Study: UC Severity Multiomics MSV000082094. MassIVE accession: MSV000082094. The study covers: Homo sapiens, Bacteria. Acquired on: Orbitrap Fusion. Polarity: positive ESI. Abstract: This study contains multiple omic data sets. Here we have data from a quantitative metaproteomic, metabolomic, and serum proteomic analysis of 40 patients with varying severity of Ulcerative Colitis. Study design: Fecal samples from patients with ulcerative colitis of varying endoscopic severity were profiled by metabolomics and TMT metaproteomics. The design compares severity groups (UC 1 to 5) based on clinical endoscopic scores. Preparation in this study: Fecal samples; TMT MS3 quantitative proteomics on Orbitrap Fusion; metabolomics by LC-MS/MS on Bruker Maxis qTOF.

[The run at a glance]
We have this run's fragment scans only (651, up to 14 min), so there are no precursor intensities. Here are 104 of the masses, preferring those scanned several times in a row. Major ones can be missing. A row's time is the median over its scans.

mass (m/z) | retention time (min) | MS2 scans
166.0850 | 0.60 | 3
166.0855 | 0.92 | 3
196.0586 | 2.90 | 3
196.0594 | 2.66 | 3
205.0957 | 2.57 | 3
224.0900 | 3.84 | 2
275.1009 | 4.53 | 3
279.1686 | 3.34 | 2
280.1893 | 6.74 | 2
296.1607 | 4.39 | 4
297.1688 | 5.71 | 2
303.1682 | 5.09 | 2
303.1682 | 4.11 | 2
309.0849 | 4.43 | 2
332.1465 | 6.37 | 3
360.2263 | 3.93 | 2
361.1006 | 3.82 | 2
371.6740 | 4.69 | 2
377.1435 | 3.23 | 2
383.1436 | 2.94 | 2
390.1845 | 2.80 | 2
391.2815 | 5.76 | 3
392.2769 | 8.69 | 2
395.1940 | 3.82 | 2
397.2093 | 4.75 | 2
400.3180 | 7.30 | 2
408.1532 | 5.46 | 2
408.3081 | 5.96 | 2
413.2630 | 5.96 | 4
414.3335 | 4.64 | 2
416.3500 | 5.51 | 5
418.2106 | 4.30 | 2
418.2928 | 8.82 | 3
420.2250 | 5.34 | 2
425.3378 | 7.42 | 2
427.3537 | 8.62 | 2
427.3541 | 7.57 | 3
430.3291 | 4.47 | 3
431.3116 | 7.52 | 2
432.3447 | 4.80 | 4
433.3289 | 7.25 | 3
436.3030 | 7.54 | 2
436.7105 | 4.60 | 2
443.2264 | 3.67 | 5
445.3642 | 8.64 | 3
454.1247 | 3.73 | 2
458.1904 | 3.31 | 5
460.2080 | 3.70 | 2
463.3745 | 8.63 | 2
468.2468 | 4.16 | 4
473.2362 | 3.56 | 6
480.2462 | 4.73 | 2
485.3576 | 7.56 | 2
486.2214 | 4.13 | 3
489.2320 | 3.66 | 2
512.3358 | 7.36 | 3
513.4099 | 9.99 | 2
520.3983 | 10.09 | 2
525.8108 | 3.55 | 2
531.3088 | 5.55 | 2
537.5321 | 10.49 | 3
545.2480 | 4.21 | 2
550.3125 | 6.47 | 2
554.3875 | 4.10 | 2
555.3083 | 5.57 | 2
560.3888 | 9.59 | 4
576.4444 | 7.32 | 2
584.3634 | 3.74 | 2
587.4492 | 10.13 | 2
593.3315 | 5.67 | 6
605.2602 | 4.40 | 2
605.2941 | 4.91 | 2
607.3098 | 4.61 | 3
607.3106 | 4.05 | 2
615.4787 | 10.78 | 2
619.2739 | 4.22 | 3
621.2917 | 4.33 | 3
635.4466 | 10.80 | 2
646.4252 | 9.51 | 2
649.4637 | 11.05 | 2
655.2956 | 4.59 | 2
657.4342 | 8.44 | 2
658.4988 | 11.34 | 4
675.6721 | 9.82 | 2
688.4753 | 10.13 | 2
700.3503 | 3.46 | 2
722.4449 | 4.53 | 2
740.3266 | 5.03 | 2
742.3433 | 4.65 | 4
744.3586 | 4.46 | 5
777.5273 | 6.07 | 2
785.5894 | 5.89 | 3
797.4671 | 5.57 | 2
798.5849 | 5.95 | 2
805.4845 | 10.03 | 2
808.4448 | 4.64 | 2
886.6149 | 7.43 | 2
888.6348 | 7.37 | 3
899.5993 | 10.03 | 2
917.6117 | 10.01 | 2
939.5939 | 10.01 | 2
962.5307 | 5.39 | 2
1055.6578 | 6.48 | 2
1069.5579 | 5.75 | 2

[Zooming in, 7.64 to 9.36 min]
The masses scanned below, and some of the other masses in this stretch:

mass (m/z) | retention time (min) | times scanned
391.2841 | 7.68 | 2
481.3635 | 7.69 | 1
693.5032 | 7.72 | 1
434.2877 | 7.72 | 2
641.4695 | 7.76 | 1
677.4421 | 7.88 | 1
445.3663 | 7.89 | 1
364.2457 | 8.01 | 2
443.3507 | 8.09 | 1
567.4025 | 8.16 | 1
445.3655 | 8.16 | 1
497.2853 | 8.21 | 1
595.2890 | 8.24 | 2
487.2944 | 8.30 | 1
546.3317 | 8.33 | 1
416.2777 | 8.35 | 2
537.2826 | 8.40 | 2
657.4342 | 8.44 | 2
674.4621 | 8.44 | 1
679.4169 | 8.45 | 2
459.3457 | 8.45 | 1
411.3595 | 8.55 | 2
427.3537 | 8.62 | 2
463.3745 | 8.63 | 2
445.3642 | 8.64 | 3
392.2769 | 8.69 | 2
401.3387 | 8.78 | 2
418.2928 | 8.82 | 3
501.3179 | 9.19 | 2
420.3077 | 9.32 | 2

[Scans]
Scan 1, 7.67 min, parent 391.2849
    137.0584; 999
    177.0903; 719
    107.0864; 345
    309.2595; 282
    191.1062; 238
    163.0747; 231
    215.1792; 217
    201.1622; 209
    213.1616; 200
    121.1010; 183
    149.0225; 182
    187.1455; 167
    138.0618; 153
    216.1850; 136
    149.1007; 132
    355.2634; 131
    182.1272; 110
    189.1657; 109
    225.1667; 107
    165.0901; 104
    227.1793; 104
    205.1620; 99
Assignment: Mass differences fit 2 H2O to 355.2634. Tentative composition C24H39O4+. A better scan would help confirm this.

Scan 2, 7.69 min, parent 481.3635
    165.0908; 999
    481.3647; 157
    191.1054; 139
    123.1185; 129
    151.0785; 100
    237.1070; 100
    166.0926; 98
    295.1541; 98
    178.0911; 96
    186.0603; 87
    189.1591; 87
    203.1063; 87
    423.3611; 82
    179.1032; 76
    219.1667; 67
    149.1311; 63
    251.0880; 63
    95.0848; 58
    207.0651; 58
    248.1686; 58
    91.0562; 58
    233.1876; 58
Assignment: By mass alone: 95.0848 C7H11+. Formula: undetermined. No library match.

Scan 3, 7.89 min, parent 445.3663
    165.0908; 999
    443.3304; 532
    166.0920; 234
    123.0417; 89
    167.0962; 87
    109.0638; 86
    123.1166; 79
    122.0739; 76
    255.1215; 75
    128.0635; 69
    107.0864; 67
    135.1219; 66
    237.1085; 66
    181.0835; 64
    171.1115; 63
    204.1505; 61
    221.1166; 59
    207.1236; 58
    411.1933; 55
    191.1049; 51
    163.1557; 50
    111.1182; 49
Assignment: Assigned ions: 221.1166 C13H17O3+, 165.0908 C10H13O2+, 123.1166 C9H15+, 109.0638 C7H9O+. Tentative composition C29H49O3+.

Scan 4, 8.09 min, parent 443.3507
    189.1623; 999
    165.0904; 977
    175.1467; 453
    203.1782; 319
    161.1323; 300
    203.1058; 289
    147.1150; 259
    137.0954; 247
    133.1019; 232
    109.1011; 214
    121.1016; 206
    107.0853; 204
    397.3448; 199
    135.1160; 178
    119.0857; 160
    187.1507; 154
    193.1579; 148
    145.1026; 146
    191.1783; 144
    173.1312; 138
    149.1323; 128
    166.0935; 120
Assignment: Mass differences fit CH2O2 to 397.3448. Fragments: 189.1623 C14H21+, 175.1467 C13H19+, 165.0904 C10H13O2+. Tentative composition C29H47O3+.

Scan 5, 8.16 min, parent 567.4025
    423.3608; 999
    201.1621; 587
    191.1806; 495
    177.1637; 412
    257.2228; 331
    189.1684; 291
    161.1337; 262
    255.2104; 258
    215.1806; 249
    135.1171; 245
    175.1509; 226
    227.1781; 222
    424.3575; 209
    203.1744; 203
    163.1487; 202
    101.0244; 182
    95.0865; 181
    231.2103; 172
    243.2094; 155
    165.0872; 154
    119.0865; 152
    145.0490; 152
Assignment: Tentative composition C36H55O5+. The call may need more than this one scan.

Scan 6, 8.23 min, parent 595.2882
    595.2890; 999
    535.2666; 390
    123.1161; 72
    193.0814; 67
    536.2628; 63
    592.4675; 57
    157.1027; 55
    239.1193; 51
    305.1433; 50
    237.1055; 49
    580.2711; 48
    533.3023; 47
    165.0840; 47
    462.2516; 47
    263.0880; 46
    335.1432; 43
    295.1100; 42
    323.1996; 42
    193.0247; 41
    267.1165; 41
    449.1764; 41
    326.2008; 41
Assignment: Mass differences fit C2H4O2 to 535.2666. By mass alone: 123.1161 C9H15+. Formula: undetermined. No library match.

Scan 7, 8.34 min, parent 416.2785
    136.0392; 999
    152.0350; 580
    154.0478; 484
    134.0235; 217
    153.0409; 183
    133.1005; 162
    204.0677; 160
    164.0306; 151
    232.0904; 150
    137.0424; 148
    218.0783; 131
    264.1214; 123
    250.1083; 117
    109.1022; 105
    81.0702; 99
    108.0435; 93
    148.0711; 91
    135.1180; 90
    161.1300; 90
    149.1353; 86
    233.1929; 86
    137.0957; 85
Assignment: The ion is C25H38NO4+. A better scan would help confirm this.

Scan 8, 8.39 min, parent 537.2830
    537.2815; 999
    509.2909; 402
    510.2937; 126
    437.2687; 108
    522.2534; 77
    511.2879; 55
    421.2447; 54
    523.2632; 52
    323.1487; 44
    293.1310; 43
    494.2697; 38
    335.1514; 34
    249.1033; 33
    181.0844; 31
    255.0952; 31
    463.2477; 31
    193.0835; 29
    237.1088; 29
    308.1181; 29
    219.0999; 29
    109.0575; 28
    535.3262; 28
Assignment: Mass differences fit CO to 509.2909. Formula: undetermined. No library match.

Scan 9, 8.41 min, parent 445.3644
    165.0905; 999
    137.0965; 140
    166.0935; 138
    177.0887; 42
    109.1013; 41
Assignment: Fragment formulas: 165.0905 C10H13O2+, 137.0965 C9H13O+. Likely formula C29H48O3 ([M+H]+, ion C29H49O3+). Likely class: Prenol lipids.
Ranked candidates for C29H48O3 [M+H]+: Cc1c(C)c2c(c(C)c1O)CCC(C)(CCCC(C)CCCC(C)CCCC(C)C=O)O2 (in silico), p=9%; Cc1c(C)c2c(c(C)c1O)CCC(C)(CCCC(C)CCCC(C)CCCC1(C)CO1)O2 (in silico), p=4%; Cc1c(C)c2c(c(C)c1O)CC(=O)C(C)(CCCC(C)CCCC(C)CCCC(C)C)O2, p=3%; other, p=84%

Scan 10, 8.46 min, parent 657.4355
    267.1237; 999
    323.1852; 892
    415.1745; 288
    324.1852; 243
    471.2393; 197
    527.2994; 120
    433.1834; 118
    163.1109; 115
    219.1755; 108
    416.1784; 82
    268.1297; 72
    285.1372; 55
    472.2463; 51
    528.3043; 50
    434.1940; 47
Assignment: [M+H]+ of C39H60O8; best candidate, uncertain: CC(C)(C)c1cc(CCC(=O)OCC(CO)(CO)COC(=O)CCc2cc(C(C)(C)C)c(O)c(C(C)(C)C)c2)cc(C(C)(C)C)c1O. Likely class: Benzene and substituted derivatives.
Ranked candidates for C39H60O8 [M+H]+: CC(C)(C)c1cc(CCC(=O)OCC(CO)(CO)COC(=O)CCc2cc(C(C)(C)C)c(O)c(C(C)(C)C)c2)cc(C(C)(C)C)c1O, p=63%; CC(C)(C)c1cc(CCC(=O)OCC(C)(COC(=O)CCc2cc(C(C)(C)C)c(O)c(C(C)(C)C)c2)C(O)O)cc(C(C)(C)C)c1O, p=7%; other, p=30%

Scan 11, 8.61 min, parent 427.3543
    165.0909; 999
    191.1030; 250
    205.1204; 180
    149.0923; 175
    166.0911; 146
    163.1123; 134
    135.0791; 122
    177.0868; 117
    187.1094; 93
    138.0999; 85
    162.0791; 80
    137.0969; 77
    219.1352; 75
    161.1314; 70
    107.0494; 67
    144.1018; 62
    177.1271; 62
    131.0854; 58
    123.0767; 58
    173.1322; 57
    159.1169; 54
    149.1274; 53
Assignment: This mass peaks at the same time as that of scan 9, and the two masses fit one molecule, C29H48O3, as [M+H]+ there and [M+H-H2O]+ here. So this ion is probably C29H47O2+.

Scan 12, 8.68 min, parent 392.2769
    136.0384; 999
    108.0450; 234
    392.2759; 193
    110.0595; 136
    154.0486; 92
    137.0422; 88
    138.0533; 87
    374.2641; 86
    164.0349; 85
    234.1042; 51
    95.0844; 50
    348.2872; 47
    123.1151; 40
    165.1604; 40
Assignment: Fragments: 154.0486 C7H8NO3+, 138.0533 C7H8NO2+, 136.0384 C7H6NO2+, 110.0595 C6H8NO+, 108.0450 C6H6NO+, 95.0844 C7H11+. Likely 5-(hexadecanoylamino)-2-hydroxybenzoic acid, CCCCCCCCCCCCCCCC(=O)Nc1ccc(O)c(C(=O)O)c1 or a close isomer (C23H37NO4, [M+H]+). Likely class: Benzene and substituted derivatives.

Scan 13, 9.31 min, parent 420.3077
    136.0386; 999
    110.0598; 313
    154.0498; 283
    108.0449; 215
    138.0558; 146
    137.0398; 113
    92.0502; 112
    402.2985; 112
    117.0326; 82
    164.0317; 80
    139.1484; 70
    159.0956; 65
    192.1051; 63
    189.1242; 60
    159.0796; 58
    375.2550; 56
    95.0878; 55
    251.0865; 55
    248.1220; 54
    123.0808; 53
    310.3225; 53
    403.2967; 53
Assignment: Mass differences fit H2O to 402.2985. Fragment formulas: 154.0498 C7H8NO3+, 136.0386 C7H6NO2+, 110.0598 C6H8NO+, 108.0449 C6H6NO+. Likely 2-hydroxy-5-(octadecanoylamino)benzoic acid, CCCCCCCCCCCCCCCCCC(=O)Nc1ccc(O)c(C(=O)O)c1 or a close isomer (C25H41NO4, [M+H]+). Likely class: Benzene and substituted derivatives.

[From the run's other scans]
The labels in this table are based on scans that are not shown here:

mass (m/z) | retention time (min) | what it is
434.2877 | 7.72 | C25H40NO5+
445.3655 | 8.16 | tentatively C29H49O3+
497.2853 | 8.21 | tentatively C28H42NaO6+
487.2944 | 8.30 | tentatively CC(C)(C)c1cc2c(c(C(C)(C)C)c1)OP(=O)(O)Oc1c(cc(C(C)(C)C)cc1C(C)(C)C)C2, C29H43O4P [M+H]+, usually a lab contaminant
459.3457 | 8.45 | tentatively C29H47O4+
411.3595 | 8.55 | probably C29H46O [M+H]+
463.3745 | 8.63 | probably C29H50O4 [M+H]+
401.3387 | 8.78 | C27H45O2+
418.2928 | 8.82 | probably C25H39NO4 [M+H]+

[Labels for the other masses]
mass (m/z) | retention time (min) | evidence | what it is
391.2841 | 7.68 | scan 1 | tentatively C24H39O4+
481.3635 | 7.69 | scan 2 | no label
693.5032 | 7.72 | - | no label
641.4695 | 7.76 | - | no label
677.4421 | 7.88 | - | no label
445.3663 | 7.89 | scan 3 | tentatively C29H49O3+
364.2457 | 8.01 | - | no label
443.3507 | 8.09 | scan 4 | tentatively C29H47O3+
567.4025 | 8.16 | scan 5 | tentatively C36H55O5+
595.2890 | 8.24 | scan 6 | no label
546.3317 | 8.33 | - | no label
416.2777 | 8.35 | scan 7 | probably C25H38NO4+
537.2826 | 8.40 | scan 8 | no label
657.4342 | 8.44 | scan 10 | tentatively CC(C)(C)c1cc(CCC(=O)OCC(CO)(CO)COC(=O)CCc2cc(C(C)(C)C)c(O)c(C(C)(C)C)c2)cc(C(C)(C)C)c1O, C39H60O8 [M+H]+, usually a lab contaminant
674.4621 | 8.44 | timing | probably [M+NH4]+ of the molecule that gives 657.4342 (C39H60O8), usually a lab contaminant
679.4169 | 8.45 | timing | probably [M+Na]+ of the molecule that gives 657.4342 (C39H60O8), usually a lab contaminant
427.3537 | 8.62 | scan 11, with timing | probably [M+H-2H2O]+ of the molecule that gives 463.3745 (C29H50O4)
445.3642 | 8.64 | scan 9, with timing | probably [M+H-H2O]+ of the molecule that gives 463.3745 (C29H50O4)
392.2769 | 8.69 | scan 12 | likely 5-(hexadecanoylamino)-2-hydroxybenzoic acid or an isomer, C23H37NO4 [M+H]+
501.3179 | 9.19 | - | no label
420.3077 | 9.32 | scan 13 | likely 2-hydroxy-5-(octadecanoylamino)benzoic acid or an isomer, C25H41NO4 [M+H]+

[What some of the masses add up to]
- At 8.44 min, 3 masses probably come from one molecule, tentatively CC(C)(C)c1cc(CCC(=O)OCC(CO)(CO)COC(=O)CCc2cc(C(C)(C)C)c(O)c(C(C)(C)C)c2)cc(C(C)(C)C)c1O (C39H60O8), usually a lab contaminant: 657.4342 [M+H]+, 679.4169 [M+Na]+ and 674.4621 [M+NH4]+.
- At 8.63 min, 3 masses probably come from one molecule, C29H50O4: 463.3745 [M+H]+, 445.3642 [M+H-H2O]+ and 427.3537 [M+H-2H2O]+.